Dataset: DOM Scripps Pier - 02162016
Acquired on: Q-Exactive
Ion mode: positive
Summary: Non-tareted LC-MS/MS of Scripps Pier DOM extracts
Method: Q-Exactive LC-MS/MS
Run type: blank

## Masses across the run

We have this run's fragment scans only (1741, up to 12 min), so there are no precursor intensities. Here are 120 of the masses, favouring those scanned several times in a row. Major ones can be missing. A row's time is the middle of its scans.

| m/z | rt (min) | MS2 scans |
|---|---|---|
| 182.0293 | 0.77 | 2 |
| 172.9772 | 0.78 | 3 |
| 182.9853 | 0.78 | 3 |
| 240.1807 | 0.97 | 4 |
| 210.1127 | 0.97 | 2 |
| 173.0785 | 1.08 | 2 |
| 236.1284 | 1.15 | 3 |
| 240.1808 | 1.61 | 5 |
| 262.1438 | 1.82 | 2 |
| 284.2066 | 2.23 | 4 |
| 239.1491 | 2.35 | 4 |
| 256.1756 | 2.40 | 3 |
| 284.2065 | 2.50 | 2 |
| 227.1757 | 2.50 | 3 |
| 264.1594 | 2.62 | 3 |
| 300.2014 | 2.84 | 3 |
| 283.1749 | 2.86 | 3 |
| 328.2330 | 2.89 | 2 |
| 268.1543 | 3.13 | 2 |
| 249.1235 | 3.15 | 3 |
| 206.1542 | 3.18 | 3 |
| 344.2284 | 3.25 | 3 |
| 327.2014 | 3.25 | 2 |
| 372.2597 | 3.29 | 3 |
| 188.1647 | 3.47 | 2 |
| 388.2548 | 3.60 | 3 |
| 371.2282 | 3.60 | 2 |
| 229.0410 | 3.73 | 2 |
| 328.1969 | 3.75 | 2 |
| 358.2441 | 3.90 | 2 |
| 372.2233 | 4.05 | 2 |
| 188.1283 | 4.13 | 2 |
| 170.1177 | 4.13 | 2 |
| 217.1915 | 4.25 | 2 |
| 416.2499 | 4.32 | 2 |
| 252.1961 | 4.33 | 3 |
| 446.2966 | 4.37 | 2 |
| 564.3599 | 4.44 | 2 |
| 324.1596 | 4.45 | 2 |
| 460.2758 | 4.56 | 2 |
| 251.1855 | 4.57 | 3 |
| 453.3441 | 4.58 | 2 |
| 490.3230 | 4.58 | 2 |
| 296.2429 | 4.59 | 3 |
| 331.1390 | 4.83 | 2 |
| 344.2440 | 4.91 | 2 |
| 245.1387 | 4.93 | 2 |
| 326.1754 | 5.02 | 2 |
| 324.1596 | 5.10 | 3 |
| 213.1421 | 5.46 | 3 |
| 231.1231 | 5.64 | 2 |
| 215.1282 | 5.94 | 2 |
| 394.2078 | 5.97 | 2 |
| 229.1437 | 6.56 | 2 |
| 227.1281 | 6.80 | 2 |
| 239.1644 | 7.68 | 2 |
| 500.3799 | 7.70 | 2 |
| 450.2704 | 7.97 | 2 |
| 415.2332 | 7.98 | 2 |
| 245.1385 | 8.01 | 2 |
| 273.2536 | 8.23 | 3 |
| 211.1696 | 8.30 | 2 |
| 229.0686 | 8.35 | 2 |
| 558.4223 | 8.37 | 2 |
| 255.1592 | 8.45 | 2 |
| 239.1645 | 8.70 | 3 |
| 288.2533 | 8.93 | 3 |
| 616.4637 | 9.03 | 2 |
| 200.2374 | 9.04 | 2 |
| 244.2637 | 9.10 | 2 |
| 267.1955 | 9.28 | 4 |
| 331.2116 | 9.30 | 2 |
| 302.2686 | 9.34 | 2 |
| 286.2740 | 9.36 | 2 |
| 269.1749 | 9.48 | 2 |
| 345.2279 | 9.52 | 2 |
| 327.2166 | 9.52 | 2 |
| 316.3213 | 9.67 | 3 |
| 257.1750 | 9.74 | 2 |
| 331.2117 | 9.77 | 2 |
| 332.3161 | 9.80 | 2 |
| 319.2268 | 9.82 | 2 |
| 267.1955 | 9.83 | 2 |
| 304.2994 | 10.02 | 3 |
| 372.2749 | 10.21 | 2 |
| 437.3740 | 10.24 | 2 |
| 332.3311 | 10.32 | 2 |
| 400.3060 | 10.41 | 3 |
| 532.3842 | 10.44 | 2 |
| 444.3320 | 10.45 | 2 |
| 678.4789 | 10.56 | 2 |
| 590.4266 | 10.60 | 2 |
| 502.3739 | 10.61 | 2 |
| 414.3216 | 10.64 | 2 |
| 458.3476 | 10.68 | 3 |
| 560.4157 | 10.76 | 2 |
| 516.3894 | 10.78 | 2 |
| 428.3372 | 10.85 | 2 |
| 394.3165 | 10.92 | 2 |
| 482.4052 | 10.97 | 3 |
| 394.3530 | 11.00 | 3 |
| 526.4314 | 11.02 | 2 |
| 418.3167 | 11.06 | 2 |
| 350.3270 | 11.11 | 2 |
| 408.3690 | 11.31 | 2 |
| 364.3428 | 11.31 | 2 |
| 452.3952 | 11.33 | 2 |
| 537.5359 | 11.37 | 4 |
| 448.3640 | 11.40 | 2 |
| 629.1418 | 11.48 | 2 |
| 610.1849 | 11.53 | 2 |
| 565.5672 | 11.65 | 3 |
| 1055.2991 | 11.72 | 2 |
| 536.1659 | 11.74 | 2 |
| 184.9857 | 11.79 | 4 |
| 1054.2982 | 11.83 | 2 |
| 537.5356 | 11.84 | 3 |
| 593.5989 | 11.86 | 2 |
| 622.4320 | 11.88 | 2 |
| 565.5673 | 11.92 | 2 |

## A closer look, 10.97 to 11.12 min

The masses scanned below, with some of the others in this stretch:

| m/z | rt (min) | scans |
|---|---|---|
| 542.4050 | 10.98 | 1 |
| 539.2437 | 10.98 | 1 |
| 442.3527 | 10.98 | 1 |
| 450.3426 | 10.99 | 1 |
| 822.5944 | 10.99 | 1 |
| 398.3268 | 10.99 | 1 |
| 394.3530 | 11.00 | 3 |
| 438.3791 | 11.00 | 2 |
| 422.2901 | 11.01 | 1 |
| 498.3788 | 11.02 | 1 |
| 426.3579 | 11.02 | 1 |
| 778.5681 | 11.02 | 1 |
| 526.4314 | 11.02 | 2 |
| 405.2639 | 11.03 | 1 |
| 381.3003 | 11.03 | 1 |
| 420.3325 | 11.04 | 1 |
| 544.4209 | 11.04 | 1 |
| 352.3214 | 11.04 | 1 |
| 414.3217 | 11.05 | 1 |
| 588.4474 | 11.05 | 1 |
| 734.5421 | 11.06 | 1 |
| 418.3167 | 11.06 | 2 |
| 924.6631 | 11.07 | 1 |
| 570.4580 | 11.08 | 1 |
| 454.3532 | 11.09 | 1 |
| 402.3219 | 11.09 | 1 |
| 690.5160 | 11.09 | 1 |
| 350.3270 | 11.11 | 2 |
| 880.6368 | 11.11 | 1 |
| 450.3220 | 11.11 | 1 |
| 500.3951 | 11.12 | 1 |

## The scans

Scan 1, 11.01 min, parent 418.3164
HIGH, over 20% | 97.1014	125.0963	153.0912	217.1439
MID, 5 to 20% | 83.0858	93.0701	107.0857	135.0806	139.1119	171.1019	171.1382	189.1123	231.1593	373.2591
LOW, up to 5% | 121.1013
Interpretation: Composition C22H44NO6+; not identified further. Class: Fatty Acyls.
Annotated peaks: 373.2591 C20H37O6+; 231.1593 C12H23O4+; 217.1439 C11H21O4+; 189.1123 C9H17O4+; 171.1382 C10H19O2+; 171.1019 C9H15O3+; 153.0912 C9H13O2+; 139.1119 C9H15O+; 135.0806 C9H11O+; 125.0963 C8H13O+; 121.1013 C9H13+; 107.0857 C8H11+; 97.1014 C7H13+; 93.0701 C7H9+; 83.0858 C6H11+

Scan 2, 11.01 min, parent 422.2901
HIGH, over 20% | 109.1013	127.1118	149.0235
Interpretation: Best ion formula, uncertain: C24H40NO5+.
Annotated peaks: 149.0235 C8H5O3+; 127.1118 C8H15O+; 109.1013 C8H13+

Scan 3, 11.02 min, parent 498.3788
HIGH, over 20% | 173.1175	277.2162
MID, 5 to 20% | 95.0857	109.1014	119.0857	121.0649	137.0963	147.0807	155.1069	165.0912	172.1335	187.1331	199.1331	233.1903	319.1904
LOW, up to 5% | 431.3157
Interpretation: C28H52NO6+; most likely C28H48O6 as [M+NH4]+. No structure assigned.
Annotated peaks: 431.3157 C27H43O4+; 277.2162 C18H29O2+; 233.1903 C16H25O+; 199.1331 C11H19O3+; 187.1331 C10H19O3+; 173.1175 C9H17O3+; 172.1335 C9H18NO2+; 165.0912 C10H13O2+; 155.1069 C9H15O2+; 147.0807 C10H11O+; 137.0963 C9H13O+; 121.0649 C8H9O+; 119.0857 C9H11+; 109.1014 C8H13+; 95.0857 C7H11+

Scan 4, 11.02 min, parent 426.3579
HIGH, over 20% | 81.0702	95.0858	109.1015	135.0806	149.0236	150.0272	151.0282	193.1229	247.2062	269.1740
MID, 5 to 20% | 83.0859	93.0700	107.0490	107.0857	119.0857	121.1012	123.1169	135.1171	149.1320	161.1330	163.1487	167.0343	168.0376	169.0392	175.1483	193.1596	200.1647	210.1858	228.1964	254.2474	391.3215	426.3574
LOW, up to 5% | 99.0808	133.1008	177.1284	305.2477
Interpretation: Best ion formula, uncertain: C25H48NO4+.
Annotated peaks: 426.3574 C25H48NO4+ precursor; 391.3215 C25H43O3+; 254.2474 C16H32NO+; 228.1964 C13H26NO2+; 210.1858 C13H24NO+; 200.1647 C11H22NO2+; 193.1596 C13H21O+; 193.1229 C12H17O2+; 177.1284 C12H17O+; 175.1483 C13H19+; 163.1487 C12H19+; 161.1330 C12H17+; 149.1320 C11H17+; 135.1171 C10H15+; 135.0806 C9H11O+; 133.1008 C10H13+; 123.1169 C9H15+; 121.1012 C9H13+; 119.0857 C9H11+; 109.1015 C8H13+; 107.0857 C8H11+; 107.0490 C7H7O+; 99.0808 C6H11O+; 95.0858 C7H11+; 93.0700 C7H9+; 83.0859 C6H11+; 81.0702 C6H9+

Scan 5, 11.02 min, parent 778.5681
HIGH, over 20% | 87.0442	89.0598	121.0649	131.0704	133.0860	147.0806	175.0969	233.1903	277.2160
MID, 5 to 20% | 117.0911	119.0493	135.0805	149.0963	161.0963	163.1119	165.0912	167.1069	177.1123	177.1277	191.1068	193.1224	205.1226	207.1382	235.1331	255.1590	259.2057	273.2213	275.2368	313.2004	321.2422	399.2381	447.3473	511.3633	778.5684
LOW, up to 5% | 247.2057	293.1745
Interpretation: Best ion formula, uncertain: C41H80NO12+.
Annotated peaks: 778.5684 C41H80NO12+ precursor; 399.2381 C21H35O7+; 321.2422 C20H33O3+; 313.2004 C17H29O5+; 293.1745 C17H25O4+; 277.2160 C18H29O2+; 275.2368 C19H31O+; 273.2213 C19H29O+; 259.2057 C18H27O+; 255.1590 C14H23O4+; 247.2057 C17H27O+; 235.1331 C14H19O3+; 233.1903 C16H25O+; 207.1382 C13H19O2+; 205.1226 C13H17O2+; 193.1224 C12H17O2+; 191.1068 C12H15O2+; 177.1277 C12H17O+; 175.0969 C8H15O4+; 167.1069 C10H15O2+; 165.0912 C10H13O2+; 163.1119 C11H15O+; 161.0963 C11H13O+; 149.0963 C10H13O+; 147.0806 C10H11O+; 135.0805 C9H11O+; 131.0704 C6H11O3+; 121.0649 C8H9O+; 119.0493 C8H7O+; 117.0911 C6H13O2+; 87.0442 C4H7O2+

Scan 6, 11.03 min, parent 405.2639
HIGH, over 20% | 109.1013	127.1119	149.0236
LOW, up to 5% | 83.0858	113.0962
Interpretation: C24H37O5+; most likely C24H36O5 as [M+H]+. No structure assigned. Class: Benzene and substituted derivatives.
Annotated peaks: 149.0236 C8H5O3+; 127.1119 C8H15O+; 113.0962 C7H13O+; 109.1013 C8H13+; 83.0858 C6H11+

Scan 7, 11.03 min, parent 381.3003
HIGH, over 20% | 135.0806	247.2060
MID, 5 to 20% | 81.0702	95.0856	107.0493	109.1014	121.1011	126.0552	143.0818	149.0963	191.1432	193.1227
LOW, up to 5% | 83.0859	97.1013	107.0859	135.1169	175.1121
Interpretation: C23H41O4+; most likely C23H40O4 as [M+H]+. No structure assigned.
Annotated peaks: 247.2060 C17H27O+; 193.1227 C12H17O2+; 191.1432 C13H19O+; 175.1121 C12H15O+; 149.0963 C10H13O+; 135.1169 C10H15+; 135.0806 C9H11O+; 121.1011 C9H13+; 109.1014 C8H13+; 107.0859 C8H11+; 107.0493 C7H7O+; 97.1013 C7H13+; 95.0856 C7H11+; 83.0859 C6H11+; 81.0702 C6H9+

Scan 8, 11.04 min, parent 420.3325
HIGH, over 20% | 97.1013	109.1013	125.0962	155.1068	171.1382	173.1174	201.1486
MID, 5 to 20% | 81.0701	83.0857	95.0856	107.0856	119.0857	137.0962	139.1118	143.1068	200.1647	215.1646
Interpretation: C22H46NO6+; most likely C22H42O6 as [M+NH4]+. No structure assigned. Class: Fatty Acyls.
Annotated peaks: 215.1646 C12H23O3+; 201.1486 C11H21O3+; 200.1647 C11H22NO2+; 173.1174 C9H17O3+; 171.1382 C10H19O2+; 155.1068 C9H15O2+; 143.1068 C8H15O2+; 139.1118 C9H15O+; 137.0962 C9H13O+; 125.0962 C8H13O+; 119.0857 C9H11+; 109.1013 C8H13+; 107.0856 C8H11+; 97.1013 C7H13+; 95.0856 C7H11+; 83.0857 C6H11+; 81.0701 C6H9+

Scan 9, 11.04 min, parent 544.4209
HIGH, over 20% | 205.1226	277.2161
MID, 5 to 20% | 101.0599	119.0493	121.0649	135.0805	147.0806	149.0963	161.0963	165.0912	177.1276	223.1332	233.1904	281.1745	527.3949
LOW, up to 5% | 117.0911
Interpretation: Composition C30H58NO7+; not identified further.
Annotated peaks: 527.3949 C30H55O7+; 281.1745 C16H25O4+; 277.2161 C18H29O2+; 233.1904 C16H25O+; 223.1332 C13H19O3+; 205.1226 C13H17O2+; 177.1276 C12H17O+; 165.0912 C10H13O2+; 161.0963 C11H13O+; 149.0963 C10H13O+; 147.0806 C10H11O+; 135.0805 C9H11O+; 121.0649 C8H9O+; 119.0493 C8H7O+; 117.0911 C6H13O2+; 101.0599 C5H9O2+

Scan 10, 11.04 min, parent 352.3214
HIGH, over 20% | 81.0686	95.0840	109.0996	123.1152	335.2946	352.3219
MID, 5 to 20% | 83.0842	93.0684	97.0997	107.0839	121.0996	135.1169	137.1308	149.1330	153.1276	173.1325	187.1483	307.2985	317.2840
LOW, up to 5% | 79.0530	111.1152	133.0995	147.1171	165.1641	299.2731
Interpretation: Best ion formula, uncertain: C22H42NO2+. The call may need more than this one scan.

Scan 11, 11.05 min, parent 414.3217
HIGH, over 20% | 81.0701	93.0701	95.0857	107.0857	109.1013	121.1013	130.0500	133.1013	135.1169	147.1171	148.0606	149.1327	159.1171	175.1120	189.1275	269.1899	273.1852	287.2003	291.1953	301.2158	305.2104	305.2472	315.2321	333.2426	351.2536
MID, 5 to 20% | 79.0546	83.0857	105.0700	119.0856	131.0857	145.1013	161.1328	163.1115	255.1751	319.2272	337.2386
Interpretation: Best ion formula, uncertain: C23H44NO5+.
Annotated peaks: 351.2536 C21H35O4+; 337.2386 C20H33O4+; 333.2426 C21H33O3+; 319.2272 C20H31O3+; 315.2321 C21H31O2+; 305.2472 C20H33O2+; 301.2158 C20H29O2+; 189.1275 C13H17O+; 175.1120 C12H15O+; 163.1115 C11H15O+; 161.1328 C12H17+; 159.1171 C12H15+; 149.1327 C11H17+; 147.1171 C11H15+; 145.1013 C11H13+; 135.1169 C10H15+; 133.1013 C10H13+; 131.0857 C10H11+; 121.1013 C9H13+; 119.0856 C9H11+; 109.1013 C8H13+; 107.0857 C8H11+; 105.0700 C8H9+; 95.0857 C7H11+; 93.0701 C7H9+; 83.0857 C6H11+; 81.0701 C6H9+; 79.0546 C6H7+

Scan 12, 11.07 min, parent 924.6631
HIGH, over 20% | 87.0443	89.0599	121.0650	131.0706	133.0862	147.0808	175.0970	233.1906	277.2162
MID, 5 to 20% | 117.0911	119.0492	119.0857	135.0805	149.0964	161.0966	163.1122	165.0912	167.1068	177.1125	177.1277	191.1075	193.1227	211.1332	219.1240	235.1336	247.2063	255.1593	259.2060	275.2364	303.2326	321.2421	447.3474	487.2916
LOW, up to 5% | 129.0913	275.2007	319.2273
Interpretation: Best ion formula, uncertain: C48H94NO15+.
Annotated peaks: 487.2916 C25H43O9+; 447.3474 C28H47O4+; 321.2421 C20H33O3+; 319.2273 C20H31O3+; 303.2326 C20H31O2+; 277.2162 C18H29O2+; 275.2364 C19H31O+; 275.2007 C18H27O2+; 259.2060 C18H27O+; 255.1593 C14H23O4+; 247.2063 C17H27O+; 235.1336 C14H19O3+; 233.1906 C16H25O+; 219.1240 C10H19O5+; 211.1332 C12H19O3+; 193.1227 C12H17O2+; 191.1075 C12H15O2+; 177.1277 C12H17O+; 177.1125 C8H17O4+; 175.0970 C8H15O4+; 167.1068 C10H15O2+; 165.0912 C10H13O2+; 163.1122 C11H15O+; 161.0966 C11H13O+; 149.0964 C10H13O+; 147.0808 C10H11O+; 135.0805 C9H11O+; 133.0862 C6H13O3+; 131.0706 C6H11O3+; 129.0913 C7H13O2+; 121.0650 C8H9O+; 119.0857 C9H11+; 119.0492 C8H7O+; 117.0911 C6H13O2+; 89.0599 C4H9O2+; 87.0443 C4H7O2+

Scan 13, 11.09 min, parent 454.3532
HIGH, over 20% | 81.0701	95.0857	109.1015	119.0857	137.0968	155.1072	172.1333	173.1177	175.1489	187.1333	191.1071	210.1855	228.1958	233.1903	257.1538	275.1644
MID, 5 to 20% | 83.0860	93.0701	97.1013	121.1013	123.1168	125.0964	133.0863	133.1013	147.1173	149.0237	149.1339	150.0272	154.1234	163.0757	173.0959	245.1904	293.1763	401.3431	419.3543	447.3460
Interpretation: Best ion formula, uncertain: C26H48NO5+. The call may need more than this one scan.
Annotated peaks: 245.1904 C17H25O+; 233.1903 C16H25O+; 228.1958 C13H26NO2+; 210.1855 C13H24NO+; 191.1071 C12H15O2+; 187.1333 C10H19O3+; 175.1489 C13H19+; 173.1177 C9H17O3+; 173.0959 C12H13O+; 172.1333 C9H18NO2+; 163.0757 C10H11O2+; 155.1072 C9H15O2+; 154.1234 C9H16NO+; 149.0237 C8H5O3+; 147.1173 C11H15+; 137.0968 C9H13O+; 133.1013 C10H13+; 125.0964 C8H13O+; 123.1168 C9H15+; 121.1013 C9H13+; 119.0857 C9H11+; 109.1015 C8H13+; 97.1013 C7H13+; 95.0857 C7H11+; 93.0701 C7H9+; 83.0860 C6H11+; 81.0701 C6H9+

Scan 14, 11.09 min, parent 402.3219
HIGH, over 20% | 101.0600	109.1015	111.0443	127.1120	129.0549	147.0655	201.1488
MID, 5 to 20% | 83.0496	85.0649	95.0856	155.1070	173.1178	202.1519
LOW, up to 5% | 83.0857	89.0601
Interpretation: C22H44NO5+; most likely C22H40O5 as [M+NH4]+. No structure assigned.
Annotated peaks: 201.1488 C11H21O3+; 173.1178 C9H17O3+; 155.1070 C9H15O2+; 147.0655 C6H11O4+; 129.0549 C6H9O3+; 127.1120 C8H15O+; 111.0443 C6H7O2+; 109.1015 C8H13+; 101.0600 C5H9O2+; 95.0856 C7H11+; 85.0649 C5H9O+; 83.0857 C6H11+; 83.0496 C5H7O+

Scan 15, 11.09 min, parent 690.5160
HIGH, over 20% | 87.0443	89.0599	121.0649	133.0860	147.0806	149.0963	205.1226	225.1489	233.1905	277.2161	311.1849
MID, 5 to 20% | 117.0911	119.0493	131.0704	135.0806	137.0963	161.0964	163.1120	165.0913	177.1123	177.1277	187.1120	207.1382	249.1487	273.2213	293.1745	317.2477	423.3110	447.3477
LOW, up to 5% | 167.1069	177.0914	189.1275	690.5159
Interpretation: C37H72NO10+; most likely C37H68O10 as [M+NH4]+. No structure assigned.
Annotated peaks: 690.5159 C37H72NO10+ precursor; 317.2477 C21H33O2+; 311.1849 C17H27O5+; 293.1745 C17H25O4+; 277.2161 C18H29O2+; 273.2213 C19H29O+; 249.1487 C15H21O3+; 233.1905 C16H25O+; 225.1489 C13H21O3+; 207.1382 C13H19O2+; 205.1226 C13H17O2+; 189.1275 C13H17O+; 187.1120 C13H15O+; 177.1277 C12H17O+; 177.0914 C11H13O2+; 167.1069 C10H15O2+; 165.0913 C10H13O2+; 163.1120 C11H15O+; 161.0964 C11H13O+; 149.0963 C10H13O+; 147.0806 C10H11O+; 137.0963 C9H13O+; 135.0806 C9H11O+; 131.0704 C6H11O3+; 121.0649 C8H9O+; 119.0493 C8H7O+; 117.0911 C6H13O2+; 87.0443 C4H7O2+

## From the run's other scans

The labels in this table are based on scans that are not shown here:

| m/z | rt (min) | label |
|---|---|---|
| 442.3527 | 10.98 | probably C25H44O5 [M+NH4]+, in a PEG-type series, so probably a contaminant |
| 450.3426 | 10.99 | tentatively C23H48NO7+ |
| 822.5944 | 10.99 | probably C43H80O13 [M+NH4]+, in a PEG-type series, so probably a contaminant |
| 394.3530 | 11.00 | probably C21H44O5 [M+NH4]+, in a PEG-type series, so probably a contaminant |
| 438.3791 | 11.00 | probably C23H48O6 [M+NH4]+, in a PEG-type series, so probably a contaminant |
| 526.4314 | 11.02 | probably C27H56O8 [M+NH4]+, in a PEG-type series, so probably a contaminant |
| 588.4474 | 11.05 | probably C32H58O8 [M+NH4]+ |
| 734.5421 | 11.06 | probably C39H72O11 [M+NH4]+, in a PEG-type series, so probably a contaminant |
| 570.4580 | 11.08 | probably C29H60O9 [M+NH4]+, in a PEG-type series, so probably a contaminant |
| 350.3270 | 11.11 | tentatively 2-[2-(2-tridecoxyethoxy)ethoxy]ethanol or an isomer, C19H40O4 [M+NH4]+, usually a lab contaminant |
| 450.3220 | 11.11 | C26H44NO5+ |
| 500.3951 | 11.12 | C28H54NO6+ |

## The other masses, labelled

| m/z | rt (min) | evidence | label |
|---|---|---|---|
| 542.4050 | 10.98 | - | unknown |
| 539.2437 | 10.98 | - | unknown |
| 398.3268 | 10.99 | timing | probably [M+NH4]+ of the molecule that gives 381.3003 (C23H40O4) |
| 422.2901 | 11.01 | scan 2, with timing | probably [M+NH4]+ of the molecule that gives 405.2639 (C24H36O5) |
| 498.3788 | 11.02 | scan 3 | probably C28H48O6 [M+NH4]+ |
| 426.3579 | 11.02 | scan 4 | tentatively C25H48NO4+ |
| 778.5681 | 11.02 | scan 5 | tentatively C41H80NO12+, in a PEG-type series, so probably a contaminant |
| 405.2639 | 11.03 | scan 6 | probably C24H36O5 [M+H]+ |
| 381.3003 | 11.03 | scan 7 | probably C23H40O4 [M+H]+ |
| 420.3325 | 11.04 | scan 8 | probably C22H42O6 [M+NH4]+ |
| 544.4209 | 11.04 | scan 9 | C30H58NO7+ |
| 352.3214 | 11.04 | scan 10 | tentatively C22H42NO2+ |
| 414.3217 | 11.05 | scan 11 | tentatively C23H44NO5+, in a PEG-type series, so probably a contaminant |
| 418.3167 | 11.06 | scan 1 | C22H44NO6+ |
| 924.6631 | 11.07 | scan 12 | tentatively C48H94NO15+ |
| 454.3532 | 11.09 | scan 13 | tentatively C26H48NO5+ |
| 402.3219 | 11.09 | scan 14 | probably C22H40O5 [M+NH4]+ |
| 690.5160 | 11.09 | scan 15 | probably C37H68O10 [M+NH4]+, in a PEG-type series, so probably a contaminant |
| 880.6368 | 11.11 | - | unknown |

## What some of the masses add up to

- At 11.03 min, 2 masses probably come from one molecule, C24H36O5: 405.2639 [M+H]+ and 422.2901 [M+NH4]+.
- At 11.03 min, 2 masses probably come from one molecule, C23H40O4: 381.3003 [M+H]+ and 398.3268 [M+NH4]+.